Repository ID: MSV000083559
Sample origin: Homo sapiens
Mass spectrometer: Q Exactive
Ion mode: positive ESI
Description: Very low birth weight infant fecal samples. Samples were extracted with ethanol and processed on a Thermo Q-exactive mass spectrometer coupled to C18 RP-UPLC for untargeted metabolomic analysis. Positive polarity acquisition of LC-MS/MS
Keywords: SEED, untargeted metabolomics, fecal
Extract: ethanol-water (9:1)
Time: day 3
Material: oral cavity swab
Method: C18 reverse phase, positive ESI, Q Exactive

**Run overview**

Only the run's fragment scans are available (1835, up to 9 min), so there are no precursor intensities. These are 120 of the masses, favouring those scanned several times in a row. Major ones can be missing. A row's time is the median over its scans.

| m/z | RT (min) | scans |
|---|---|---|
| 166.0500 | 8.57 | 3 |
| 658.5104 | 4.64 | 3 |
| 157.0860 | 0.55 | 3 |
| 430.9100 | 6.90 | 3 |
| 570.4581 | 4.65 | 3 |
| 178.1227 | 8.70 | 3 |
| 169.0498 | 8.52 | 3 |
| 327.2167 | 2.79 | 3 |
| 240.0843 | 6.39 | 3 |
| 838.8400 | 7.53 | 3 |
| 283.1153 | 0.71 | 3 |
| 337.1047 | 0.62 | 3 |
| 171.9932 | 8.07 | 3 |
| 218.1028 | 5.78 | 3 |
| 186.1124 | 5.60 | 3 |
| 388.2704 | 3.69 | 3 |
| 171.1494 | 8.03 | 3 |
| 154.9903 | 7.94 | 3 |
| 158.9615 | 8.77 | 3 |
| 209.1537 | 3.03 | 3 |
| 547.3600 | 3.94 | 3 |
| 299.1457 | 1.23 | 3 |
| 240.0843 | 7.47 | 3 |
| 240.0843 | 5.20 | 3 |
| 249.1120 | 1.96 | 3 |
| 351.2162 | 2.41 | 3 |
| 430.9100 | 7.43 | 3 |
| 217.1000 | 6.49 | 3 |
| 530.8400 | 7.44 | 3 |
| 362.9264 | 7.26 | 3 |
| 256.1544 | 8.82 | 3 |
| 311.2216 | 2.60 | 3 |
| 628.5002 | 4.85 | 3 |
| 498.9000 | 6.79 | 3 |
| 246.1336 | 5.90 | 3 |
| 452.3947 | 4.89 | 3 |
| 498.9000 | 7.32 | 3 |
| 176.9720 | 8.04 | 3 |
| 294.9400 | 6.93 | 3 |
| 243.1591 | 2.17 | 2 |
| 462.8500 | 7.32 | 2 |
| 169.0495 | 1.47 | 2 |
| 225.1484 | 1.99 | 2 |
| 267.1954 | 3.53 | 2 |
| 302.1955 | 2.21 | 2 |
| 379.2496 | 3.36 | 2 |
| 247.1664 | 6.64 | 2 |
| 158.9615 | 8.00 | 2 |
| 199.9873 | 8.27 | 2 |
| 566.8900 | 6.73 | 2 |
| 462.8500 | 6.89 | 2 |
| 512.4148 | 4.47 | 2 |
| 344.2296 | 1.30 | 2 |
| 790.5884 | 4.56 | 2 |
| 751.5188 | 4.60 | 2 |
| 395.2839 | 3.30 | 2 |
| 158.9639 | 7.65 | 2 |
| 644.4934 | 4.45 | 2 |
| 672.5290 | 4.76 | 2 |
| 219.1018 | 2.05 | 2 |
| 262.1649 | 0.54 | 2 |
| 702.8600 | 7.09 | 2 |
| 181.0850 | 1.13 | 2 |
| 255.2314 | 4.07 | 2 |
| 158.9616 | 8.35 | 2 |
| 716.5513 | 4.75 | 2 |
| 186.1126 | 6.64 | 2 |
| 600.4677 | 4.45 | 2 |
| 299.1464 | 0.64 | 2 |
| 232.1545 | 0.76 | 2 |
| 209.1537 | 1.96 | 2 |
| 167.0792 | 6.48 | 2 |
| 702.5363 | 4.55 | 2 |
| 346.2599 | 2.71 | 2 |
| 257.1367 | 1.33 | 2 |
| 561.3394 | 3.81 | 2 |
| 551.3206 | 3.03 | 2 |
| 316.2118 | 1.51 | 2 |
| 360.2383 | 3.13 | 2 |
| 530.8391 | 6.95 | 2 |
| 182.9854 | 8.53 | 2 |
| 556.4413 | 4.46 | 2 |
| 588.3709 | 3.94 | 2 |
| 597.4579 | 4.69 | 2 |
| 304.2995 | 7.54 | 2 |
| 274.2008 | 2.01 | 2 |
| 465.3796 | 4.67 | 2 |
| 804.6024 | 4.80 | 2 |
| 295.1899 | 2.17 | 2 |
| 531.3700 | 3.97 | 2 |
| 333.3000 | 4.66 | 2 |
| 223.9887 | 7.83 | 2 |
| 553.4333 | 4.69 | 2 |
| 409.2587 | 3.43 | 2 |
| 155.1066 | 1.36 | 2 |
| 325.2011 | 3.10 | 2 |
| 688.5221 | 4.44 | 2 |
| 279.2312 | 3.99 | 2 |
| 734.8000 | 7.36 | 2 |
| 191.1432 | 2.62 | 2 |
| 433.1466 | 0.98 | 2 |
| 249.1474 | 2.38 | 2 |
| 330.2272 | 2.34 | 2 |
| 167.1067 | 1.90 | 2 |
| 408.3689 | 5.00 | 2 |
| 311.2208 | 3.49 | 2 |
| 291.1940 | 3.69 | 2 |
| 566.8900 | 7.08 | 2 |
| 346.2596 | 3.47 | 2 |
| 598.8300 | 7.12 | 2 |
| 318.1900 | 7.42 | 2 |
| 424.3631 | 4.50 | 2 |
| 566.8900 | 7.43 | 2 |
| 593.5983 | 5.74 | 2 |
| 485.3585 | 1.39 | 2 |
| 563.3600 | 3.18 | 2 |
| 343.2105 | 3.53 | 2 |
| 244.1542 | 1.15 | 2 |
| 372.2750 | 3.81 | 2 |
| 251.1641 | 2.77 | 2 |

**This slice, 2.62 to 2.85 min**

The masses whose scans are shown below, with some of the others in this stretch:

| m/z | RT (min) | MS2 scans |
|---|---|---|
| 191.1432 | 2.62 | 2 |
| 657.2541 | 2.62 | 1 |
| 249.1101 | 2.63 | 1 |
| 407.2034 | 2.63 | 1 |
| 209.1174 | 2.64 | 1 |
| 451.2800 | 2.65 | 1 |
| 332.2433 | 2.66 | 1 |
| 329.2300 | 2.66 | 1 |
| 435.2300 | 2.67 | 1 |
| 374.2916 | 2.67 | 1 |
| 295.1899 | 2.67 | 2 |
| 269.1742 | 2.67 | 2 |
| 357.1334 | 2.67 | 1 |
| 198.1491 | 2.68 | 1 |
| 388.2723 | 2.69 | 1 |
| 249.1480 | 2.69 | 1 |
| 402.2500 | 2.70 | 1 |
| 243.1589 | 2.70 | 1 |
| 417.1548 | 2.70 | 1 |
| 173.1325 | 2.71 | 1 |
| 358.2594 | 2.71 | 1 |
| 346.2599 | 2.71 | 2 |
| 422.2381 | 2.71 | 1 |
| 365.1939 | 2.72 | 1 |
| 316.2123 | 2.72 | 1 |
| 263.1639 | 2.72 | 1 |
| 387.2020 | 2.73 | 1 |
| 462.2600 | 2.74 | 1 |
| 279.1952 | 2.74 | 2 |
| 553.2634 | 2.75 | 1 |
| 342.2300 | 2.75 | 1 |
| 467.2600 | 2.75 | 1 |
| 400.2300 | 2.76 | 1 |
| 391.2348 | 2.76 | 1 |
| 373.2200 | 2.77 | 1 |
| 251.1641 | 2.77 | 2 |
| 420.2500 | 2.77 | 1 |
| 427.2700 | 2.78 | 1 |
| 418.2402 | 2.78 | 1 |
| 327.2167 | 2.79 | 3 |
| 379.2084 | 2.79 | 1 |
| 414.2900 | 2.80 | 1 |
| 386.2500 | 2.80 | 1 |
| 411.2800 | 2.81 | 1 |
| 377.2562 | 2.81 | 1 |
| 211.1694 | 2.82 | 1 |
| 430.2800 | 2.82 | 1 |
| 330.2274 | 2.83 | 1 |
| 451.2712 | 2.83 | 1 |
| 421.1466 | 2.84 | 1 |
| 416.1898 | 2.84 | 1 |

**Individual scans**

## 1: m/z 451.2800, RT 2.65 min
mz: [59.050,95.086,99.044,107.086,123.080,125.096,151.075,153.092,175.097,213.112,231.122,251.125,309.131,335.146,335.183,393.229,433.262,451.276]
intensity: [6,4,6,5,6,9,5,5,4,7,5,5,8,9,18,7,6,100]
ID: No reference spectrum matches. Candidate ion formulas, none certain: C24H39N2O6+, score 0.13. Small ions: 107.086 C8H11+, 95.086 C7H11+, 59.050 C3H7O+.

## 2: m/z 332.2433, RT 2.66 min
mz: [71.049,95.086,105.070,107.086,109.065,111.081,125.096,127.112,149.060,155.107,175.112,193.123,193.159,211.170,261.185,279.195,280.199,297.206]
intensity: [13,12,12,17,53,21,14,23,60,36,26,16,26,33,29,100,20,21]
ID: Ion C17H34NO5+, likely [M+NH4]+ of C17H30O5; structure open.
Fragment ions:
71.049 = C4H7O+
95.086 = C7H11+
105.070 = C8H9+
107.086 = C8H11+
109.065 = C7H9O+
111.081 = C7H11O+
125.096 = C8H13O+
127.112 = C8H15O+
149.060 = C9H9O2+
155.107 = C9H15O2+ (loss of C8H19NO3)
175.112 = C12H15O+
211.170 = C13H23O2+ (loss of C4H11NO3)
261.185 = C17H25O2+
279.195 = C17H27O3+ (loss of 2 H2O + NH3)
297.206 = C17H29O4+ (loss of H2O + NH3)

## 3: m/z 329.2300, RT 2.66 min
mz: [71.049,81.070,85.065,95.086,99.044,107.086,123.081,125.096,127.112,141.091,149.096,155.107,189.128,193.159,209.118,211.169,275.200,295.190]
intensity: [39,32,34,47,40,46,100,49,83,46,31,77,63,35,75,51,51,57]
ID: Ion C18H33O5+, likely [M+H]+ of C18H32O5; structure open.
Fragment ions:
71.049 = C4H7O+
81.070 = C6H9+
85.065 = C5H9O+
95.086 = C7H11+
99.044 = C5H7O2+
107.086 = C8H11+
125.096 = C8H13O+
127.112 = C8H15O+
141.091 = C8H13O2+ (loss of C10H20O3)
149.096 = C10H13O+
155.107 = C9H15O2+ (loss of C9H18O3)
193.159 = C13H21O+ (loss of C5H12O4)
211.169 = C13H23O2+ (loss of C5H10O3)
275.200 = C18H27O2+ (loss of 3 H2O)
295.190 = C17H27O4+

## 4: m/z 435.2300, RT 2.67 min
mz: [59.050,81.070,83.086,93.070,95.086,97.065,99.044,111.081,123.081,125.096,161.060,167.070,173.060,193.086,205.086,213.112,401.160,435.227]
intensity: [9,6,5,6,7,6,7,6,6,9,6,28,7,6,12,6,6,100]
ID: Best ion formula, uncertain: C26H36KO3+. This ion alone may not settle the call.
Fragment ions:
59.050 = C3H7O+
81.070 = C6H9+
83.086 = C6H11+
93.070 = C7H9+
95.086 = C7H11+
97.065 = C6H9O+
99.044 = C5H7O2+
111.081 = C7H11O+
125.096 = C8H13O+
161.060 = C10H9O2+
167.070 = C9H11O3+
173.060 = C11H9O2+
193.086 = C11H13O3+
205.086 = C12H13O3+
435.227 = C26H36KO3+ precursor

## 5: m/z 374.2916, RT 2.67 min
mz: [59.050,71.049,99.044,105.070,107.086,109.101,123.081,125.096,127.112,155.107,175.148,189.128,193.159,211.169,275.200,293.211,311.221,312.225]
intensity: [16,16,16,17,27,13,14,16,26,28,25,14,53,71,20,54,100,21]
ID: Best ion formula, uncertain: C20H40NO5+. A better scan would help confirm this.
Fragment ions:
59.050 = C3H7O+
71.049 = C4H7O+
99.044 = C5H7O2+
105.070 = C8H9+
107.086 = C8H11+
109.101 = C8H13+
125.096 = C8H13O+
127.112 = C8H15O+
155.107 = C9H15O2+
175.148 = C13H19+
189.128 = C13H17O+
193.159 = C13H21O+
211.169 = C13H23O2+ (loss of C7H17NO3)
275.200 = C18H27O2+
293.211 = C18H29O3+
311.221 = C18H31O4+

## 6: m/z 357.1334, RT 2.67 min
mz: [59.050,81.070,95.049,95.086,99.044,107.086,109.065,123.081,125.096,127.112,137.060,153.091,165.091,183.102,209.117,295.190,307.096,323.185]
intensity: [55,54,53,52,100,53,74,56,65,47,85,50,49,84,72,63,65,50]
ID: Ion C20H21O6+, likely [M+H]+ of C20H20O6; structure open. A better scan would help confirm this.
Fragment ions:
59.050 = C3H7O+
81.070 = C6H9+
95.049 = C6H7O+
95.086 = C7H11+
99.044 = C5H7O2+
107.086 = C8H11+
109.065 = C7H9O+
125.096 = C8H13O+
127.112 = C8H15O+
137.060 = C8H9O2+
153.091 = C9H13O2+
165.091 = C10H13O2+ (loss of C10H8O4)
183.102 = C10H15O3+ (loss of C10H6O3)
209.117 = C12H17O3+ (loss of C8H4O3)
307.096 = C19H15O4+
Structure candidates for C20H20O6 [M+H]+, most likely first:
Balanophonin, COc1cc(C2Oc3c(OC)cc(C=CC=O)cc3C2CO)ccc1O (23%)
none of these (77%)

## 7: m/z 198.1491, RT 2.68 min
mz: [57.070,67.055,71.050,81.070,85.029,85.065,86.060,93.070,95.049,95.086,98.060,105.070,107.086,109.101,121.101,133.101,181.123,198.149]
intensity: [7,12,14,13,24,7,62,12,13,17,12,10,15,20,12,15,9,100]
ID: Best ion formula, uncertain: C11H20NO2+.
Fragment ions:
57.070 = C4H9+ (loss of C7H11NO2)
67.055 = C5H7+ (loss of C6H13NO2)
71.050 = C4H7O+ (loss of C7H13NO)
81.070 = C6H9+ (loss of C5H11NO2)
85.029 = C4H5O2+ (loss of C7H15N)
85.065 = C5H9O+ (loss of C6H11NO)
86.060 = C4H8NO+ (loss of C7H12O)
93.070 = C7H9+ (loss of C4H11NO2)
95.049 = C6H7O+ (loss of C5H13NO)
95.086 = C7H11+ (loss of C4H9NO2)
98.060 = C5H8NO+ (loss of C6H12O)
105.070 = C8H9+
107.086 = C8H11+ (loss of C3H9NO2)
109.101 = C8H13+ (loss of C3H7NO2)
121.101 = C9H13+ (loss of C2H7NO2)
133.101 = C10H13+
181.123 = C11H17O2+ (loss of NH3)
198.149 = C11H20NO2+ precursor

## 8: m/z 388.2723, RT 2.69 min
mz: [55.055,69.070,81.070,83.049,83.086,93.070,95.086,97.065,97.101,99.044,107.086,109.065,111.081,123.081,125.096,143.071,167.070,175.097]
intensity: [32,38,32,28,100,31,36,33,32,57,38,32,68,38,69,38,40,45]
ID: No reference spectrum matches. Candidate ion formulas, none certain: C20H38NO6+, score 0.19. Small ions: 107.086 C8H11+, 97.101 C7H13+, 95.086 C7H11+, 93.070 C7H9+, 83.086 C6H11+, 81.070 C6H9+, 69.070 C5H9+, 55.055 C4H7+.

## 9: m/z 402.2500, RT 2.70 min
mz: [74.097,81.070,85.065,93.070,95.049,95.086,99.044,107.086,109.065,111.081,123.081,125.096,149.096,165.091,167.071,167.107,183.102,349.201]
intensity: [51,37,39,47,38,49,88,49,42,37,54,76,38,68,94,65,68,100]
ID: Best ion formula, uncertain: C20H36NO7+.
Fragment ions:
81.070 = C6H9+
85.065 = C5H9O+
93.070 = C7H9+
95.049 = C6H7O+
95.086 = C7H11+
99.044 = C5H7O2+
107.086 = C8H11+
109.065 = C7H9O+
111.081 = C7H11O+
125.096 = C8H13O+
149.096 = C10H13O+
165.091 = C10H13O2+
167.071 = C9H11O3+
167.107 = C10H15O2+
183.102 = C10H15O3+
349.201 = C20H29O5+ (loss of 2 H2O + NH3)

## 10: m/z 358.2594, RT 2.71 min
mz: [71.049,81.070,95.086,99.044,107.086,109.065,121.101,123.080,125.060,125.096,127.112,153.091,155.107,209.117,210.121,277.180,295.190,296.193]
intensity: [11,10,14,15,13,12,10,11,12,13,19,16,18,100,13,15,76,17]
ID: Best ion formula, uncertain: C19H36NO5+.
Fragment ions:
71.049 = C4H7O+
81.070 = C6H9+
95.086 = C7H11+
99.044 = C5H7O2+
107.086 = C8H11+
109.065 = C7H9O+
121.101 = C9H13+
125.060 = C7H9O2+
125.096 = C8H13O+
127.112 = C8H15O+
153.091 = C9H13O2+
155.107 = C9H15O2+
277.180 = C17H25O3+
295.190 = C17H27O4+

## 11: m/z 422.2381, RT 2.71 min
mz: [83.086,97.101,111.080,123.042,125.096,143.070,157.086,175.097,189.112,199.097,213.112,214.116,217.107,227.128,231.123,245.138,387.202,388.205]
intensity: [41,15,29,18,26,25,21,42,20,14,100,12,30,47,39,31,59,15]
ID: Best ion formula, uncertain: C19H36NO9+.
Fragment ions:
83.086 = C6H11+
97.101 = C7H13+
111.080 = C7H11O+
125.096 = C8H13O+
143.070 = C7H11O3+
157.086 = C8H13O3+
175.097 = C8H15O4+
189.112 = C9H17O4+
199.097 = C10H15O4+
213.112 = C11H17O4+
217.107 = C10H17O5+
227.128 = C12H19O4+ (loss of C7H17NO5)
231.123 = C11H19O5+ (loss of C8H17NO4)
245.138 = C12H21O5+ (loss of C7H15NO4)
387.202 = C19H31O8+ (loss of H2O + NH3)

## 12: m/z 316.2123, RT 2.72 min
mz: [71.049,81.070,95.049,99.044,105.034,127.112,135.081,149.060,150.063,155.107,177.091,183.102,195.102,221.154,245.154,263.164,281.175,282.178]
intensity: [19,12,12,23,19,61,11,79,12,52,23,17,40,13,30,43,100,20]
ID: Ion C16H30NO5+, likely [M+NH4]+ of C16H26O5; structure open.
Fragment ions:
71.049 = C4H7O+
81.070 = C6H9+
95.049 = C6H7O+
99.044 = C5H7O2+
105.034 = C7H5O+
127.112 = C8H15O+ (loss of C8H15NO4)
135.081 = C9H11O+
149.060 = C9H9O2+
155.107 = C9H15O2+ (loss of C7H15NO3)
183.102 = C10H15O3+ (loss of C6H15NO2)
221.154 = C14H21O2+
245.154 = C16H21O2+
263.164 = C16H23O3+ (loss of 2 H2O + NH3)
281.175 = C16H25O4+ (loss of H2O + NH3)

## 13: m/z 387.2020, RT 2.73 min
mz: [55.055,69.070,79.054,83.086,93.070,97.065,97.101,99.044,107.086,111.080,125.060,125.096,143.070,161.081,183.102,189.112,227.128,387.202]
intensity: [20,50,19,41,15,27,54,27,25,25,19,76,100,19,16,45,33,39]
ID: Ion C19H31O8+, likely [M+H]+ of C19H30O8; structure open.
Fragment ions:
55.055 = C4H7+
69.070 = C5H9+
79.054 = C6H7+
83.086 = C6H11+
93.070 = C7H9+
97.065 = C6H9O+
97.101 = C7H13+
99.044 = C5H7O2+
107.086 = C8H11+
111.080 = C7H11O+
125.060 = C7H9O2+
125.096 = C8H13O+
143.070 = C7H11O3+
161.081 = C7H13O4+
183.102 = C10H15O3+
189.112 = C9H17O4+ (loss of C10H14O4)
227.128 = C12H19O4+ (loss of C7H12O4)
387.202 = C19H31O8+ precursor

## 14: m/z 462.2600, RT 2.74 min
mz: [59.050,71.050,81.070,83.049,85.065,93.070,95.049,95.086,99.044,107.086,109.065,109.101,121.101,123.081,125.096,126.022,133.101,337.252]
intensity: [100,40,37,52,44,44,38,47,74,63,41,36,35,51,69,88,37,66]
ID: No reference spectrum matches. Candidate ion formulas, none certain: C22H41NO7P+, score 0.15. Small ions: 133.101 C10H13+, 121.101 C9H13+, 109.101 C8H13+, 107.086 C8H11+, 95.086 C7H11+, 93.070 C7H9+, 81.070 C6H9+, 59.050 C3H7O+.

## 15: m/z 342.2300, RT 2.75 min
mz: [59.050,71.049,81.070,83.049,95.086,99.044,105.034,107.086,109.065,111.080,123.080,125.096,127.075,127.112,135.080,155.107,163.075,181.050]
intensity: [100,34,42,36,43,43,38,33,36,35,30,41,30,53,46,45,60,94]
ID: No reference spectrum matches. No formula scored well. Small ions: 107.086 C8H11+, 95.086 C7H11+, 81.070 C6H9+, 59.050 C3H7O+.

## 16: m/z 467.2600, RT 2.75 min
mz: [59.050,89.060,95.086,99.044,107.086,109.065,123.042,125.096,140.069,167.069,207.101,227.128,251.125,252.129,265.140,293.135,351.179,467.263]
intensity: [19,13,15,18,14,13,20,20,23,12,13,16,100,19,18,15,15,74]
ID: Best ion formula, uncertain: C23H40NaO8+. A better scan would help confirm this.
Fragment ions:
59.050 = C3H7O+
89.060 = C4H9O2+
95.086 = C7H11+
99.044 = C5H7O2+
107.086 = C8H11+
109.065 = C7H9O+
123.042 = C5H8NaO2+
125.096 = C8H13O+
251.125 = C12H20NaO4+
265.140 = C13H22NaO4+
293.135 = C14H22NaO5+ (loss of C9H18O3)
351.179 = C17H28NaO6+ (loss of C6H12O2)
467.263 = C23H40NaO8+ precursor

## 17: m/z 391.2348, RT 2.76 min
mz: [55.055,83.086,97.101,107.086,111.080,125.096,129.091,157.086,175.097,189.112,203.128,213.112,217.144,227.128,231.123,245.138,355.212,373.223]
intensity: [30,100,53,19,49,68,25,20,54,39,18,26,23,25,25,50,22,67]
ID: Best ion formula, uncertain: C19H35O8+.
Fragment ions:
55.055 = C4H7+
83.086 = C6H11+
97.101 = C7H13+
107.086 = C8H11+
111.080 = C7H11O+
125.096 = C8H13O+
129.091 = C7H13O2+
157.086 = C8H13O3+
175.097 = C8H15O4+
189.112 = C9H17O4+
203.128 = C10H19O4+ (loss of C9H16O4)
213.112 = C11H17O4+ (loss of C8H18O4)
217.144 = C11H21O4+ (loss of C8H14O4)
227.128 = C12H19O4+ (loss of C7H16O4)
231.123 = C11H19O5+ (loss of C8H16O3)
245.138 = C12H21O5+ (loss of C7H14O3)
355.212 = C19H31O6+ (loss of 2 H2O)
373.223 = C19H33O7+ (loss of H2O)

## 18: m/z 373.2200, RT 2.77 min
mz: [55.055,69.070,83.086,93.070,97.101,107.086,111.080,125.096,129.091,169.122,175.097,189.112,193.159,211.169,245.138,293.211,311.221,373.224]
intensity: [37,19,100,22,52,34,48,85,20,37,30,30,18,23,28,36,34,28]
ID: Ion C19H33O7+, likely [M+H]+ of C19H32O7; structure open.
Fragment ions:
55.055 = C4H7+
69.070 = C5H9+
83.086 = C6H11+
93.070 = C7H9+
97.101 = C7H13+
107.086 = C8H11+
111.080 = C7H11O+
125.096 = C8H13O+
129.091 = C7H13O2+
169.122 = C10H17O2+
175.097 = C8H15O4+ (loss of C11H18O3)
189.112 = C9H17O4+ (loss of C10H16O3)
193.159 = C13H21O+ (loss of C6H12O6)
211.169 = C13H23O2+ (loss of C6H10O5)
245.138 = C12H21O5+ (loss of C7H12O2)
293.211 = C18H29O3+ (loss of CH4O4)
311.221 = C18H31O4+ (loss of CH2O3)
373.224 = C19H33O7+ precursor

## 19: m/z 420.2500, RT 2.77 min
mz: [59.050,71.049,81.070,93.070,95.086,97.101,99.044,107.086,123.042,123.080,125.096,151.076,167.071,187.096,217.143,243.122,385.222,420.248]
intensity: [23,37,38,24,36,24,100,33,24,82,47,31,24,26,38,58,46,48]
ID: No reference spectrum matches. Candidate ion formulas, none certain: C22H34N3O5+, score 0.12. Small ions: 107.086 C8H11+, 97.101 C7H13+, 95.086 C7H11+, 93.070 C7H9+, 81.070 C6H9+, 59.050 C3H7O+.

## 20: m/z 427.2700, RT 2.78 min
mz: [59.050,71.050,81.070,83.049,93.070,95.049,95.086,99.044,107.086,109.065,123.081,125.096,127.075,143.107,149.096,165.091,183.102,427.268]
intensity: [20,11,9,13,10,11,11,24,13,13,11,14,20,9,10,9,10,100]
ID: Best ion formula, uncertain: C21H40NaO7+. This ion alone may not settle the call.
Fragment ions:
59.050 = C3H7O+
71.050 = C4H7O+
81.070 = C6H9+
83.049 = C5H7O+
93.070 = C7H9+
95.049 = C6H7O+
95.086 = C7H11+
99.044 = C5H7O2+
107.086 = C8H11+
109.065 = C7H9O+
125.096 = C8H13O+
127.075 = C7H11O2+
143.107 = C8H15O2+
149.096 = C10H13O+
165.091 = C10H13O2+
183.102 = C10H15O3+
427.268 = C21H40NaO7+ precursor

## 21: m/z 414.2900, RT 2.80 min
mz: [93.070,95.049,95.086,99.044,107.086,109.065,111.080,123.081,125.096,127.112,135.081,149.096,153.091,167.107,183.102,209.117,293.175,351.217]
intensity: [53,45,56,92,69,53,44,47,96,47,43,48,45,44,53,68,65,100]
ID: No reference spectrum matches. No formula scored well. Small ions: 107.086 C8H11+, 95.086 C7H11+, 93.070 C7H9+.

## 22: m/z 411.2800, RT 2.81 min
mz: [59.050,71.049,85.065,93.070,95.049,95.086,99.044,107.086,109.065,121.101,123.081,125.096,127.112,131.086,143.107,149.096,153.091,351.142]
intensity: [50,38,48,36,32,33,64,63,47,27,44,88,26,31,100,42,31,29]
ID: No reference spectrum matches. No formula scored well. Small ions: 131.086 C10H11+, 121.101 C9H13+, 107.086 C8H11+, 95.086 C7H11+, 93.070 C7H9+, 59.050 C3H7O+.

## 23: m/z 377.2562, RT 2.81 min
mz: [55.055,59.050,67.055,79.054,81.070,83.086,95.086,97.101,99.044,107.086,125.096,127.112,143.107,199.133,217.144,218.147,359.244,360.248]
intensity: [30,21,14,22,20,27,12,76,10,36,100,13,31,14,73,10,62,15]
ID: Best ion formula, uncertain: C19H37O7+.
Fragment ions:
55.055 = C4H7+
59.050 = C3H7O+
67.055 = C5H7+
79.054 = C6H7+
81.070 = C6H9+
83.086 = C6H11+
95.086 = C7H11+
97.101 = C7H13+
99.044 = C5H7O2+
107.086 = C8H11+
125.096 = C8H13O+
127.112 = C8H15O+
143.107 = C8H15O2+
199.133 = C11H19O3+ (loss of C8H18O4)
217.144 = C11H21O4+ (loss of C8H16O3)
359.244 = C19H35O6+ (loss of H2O)

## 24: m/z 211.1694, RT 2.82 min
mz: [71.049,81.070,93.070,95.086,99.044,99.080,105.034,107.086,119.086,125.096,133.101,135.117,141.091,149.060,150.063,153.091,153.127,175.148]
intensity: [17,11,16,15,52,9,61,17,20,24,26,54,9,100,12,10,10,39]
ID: Ion C13H23O2+, likely [M+H]+ of C13H22O2; structure open.
Fragment ions:
71.049 = C4H7O+ (loss of C9H16O)
81.070 = C6H9+ (loss of C7H14O2)
93.070 = C7H9+ (loss of C6H14O2)
95.086 = C7H11+ (loss of C6H12O2)
99.044 = C5H7O2+ (loss of C8H16)
99.080 = C6H11O+ (loss of C7H12O)
107.086 = C8H11+ (loss of C5H12O2)
125.096 = C8H13O+ (loss of C5H10O)
133.101 = C10H13+
135.117 = C10H15+ (loss of C3H8O2)
141.091 = C8H13O2+ (loss of C5H10)
153.091 = C9H13O2+ (loss of C4H10)
153.127 = C10H17O+ (loss of C3H6O)
175.148 = C13H19+ (loss of 2 H2O)

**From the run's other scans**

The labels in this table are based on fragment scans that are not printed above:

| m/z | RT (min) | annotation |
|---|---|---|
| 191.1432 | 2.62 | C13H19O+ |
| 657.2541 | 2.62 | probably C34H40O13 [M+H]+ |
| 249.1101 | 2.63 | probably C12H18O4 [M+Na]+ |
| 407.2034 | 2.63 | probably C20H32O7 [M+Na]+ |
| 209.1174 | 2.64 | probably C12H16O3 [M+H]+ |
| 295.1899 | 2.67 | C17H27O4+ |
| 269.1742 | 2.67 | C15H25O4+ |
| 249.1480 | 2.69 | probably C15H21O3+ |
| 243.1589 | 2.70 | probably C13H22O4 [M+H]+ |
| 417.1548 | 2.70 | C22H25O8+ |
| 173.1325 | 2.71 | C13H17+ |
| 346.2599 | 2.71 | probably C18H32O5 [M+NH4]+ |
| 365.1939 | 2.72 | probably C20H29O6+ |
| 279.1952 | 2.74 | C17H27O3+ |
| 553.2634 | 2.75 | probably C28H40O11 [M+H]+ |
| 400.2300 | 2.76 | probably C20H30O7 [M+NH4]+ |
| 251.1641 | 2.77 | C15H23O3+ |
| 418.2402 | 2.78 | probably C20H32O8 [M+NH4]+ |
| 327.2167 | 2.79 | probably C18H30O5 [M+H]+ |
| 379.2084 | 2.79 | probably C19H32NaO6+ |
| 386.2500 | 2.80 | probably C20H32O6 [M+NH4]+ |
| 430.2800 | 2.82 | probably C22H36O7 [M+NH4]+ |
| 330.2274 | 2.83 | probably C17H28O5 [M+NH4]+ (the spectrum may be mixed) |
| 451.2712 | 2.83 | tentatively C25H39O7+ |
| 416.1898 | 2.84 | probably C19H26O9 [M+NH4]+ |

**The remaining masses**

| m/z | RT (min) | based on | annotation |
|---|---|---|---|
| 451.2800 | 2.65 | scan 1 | unlabelled |
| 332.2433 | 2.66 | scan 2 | probably C17H30O5 [M+NH4]+ |
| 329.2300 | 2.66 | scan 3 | probably C18H32O5 [M+H]+ |
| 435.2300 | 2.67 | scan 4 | tentatively C26H36KO3+ |
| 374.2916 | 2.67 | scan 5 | tentatively C20H40NO5+ |
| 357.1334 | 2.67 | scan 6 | probably C20H20O6 [M+H]+ |
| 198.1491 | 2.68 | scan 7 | tentatively C11H20NO2+ |
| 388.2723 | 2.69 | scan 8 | unlabelled |
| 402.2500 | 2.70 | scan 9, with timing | probably [M+NH4]+ of the molecule that gives 407.2034 (C20H32O7) |
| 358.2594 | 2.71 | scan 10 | tentatively C19H36NO5+ |
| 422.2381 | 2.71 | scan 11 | tentatively C19H36NO9+ |
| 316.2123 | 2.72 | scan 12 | probably C16H26O5 [M+NH4]+ |
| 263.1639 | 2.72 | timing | probably [M+H-2H2O]+ of the molecule that gives 316.2123 (C16H26O5) |
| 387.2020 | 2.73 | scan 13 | probably C19H30O8 [M+H]+ |
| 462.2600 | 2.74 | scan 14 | unlabelled |
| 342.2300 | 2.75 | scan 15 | unlabelled |
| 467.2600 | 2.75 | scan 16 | tentatively C23H40NaO8+ |
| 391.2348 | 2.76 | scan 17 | tentatively C19H35O8+ |
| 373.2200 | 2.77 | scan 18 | probably C19H32O7 [M+H]+ |
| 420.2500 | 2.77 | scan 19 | unlabelled |
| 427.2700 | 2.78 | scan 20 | tentatively C21H40NaO7+ |
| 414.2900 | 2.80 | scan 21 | unlabelled |
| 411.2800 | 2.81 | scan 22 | unlabelled |
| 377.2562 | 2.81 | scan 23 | tentatively C19H37O7+ |
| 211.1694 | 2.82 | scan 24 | probably C13H22O2 [M+H]+ |
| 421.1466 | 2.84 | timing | probably [M+Na]+ of the molecule that gives 416.1898 (C19H26O9) |

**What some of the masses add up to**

- At 2.63 min, 2 masses probably come from one molecule, C20H32O7: 407.2034 [M+Na]+ and 402.2500 [M+NH4]+.
- At 2.72 min, 2 masses probably come from one molecule, C16H26O5: 316.2123 [M+NH4]+ and 263.1639 [M+H-2H2O]+.
- At 2.84 min, 2 masses probably come from one molecule, C19H26O9: 416.1898 [M+NH4]+ and 421.1466 [M+Na]+.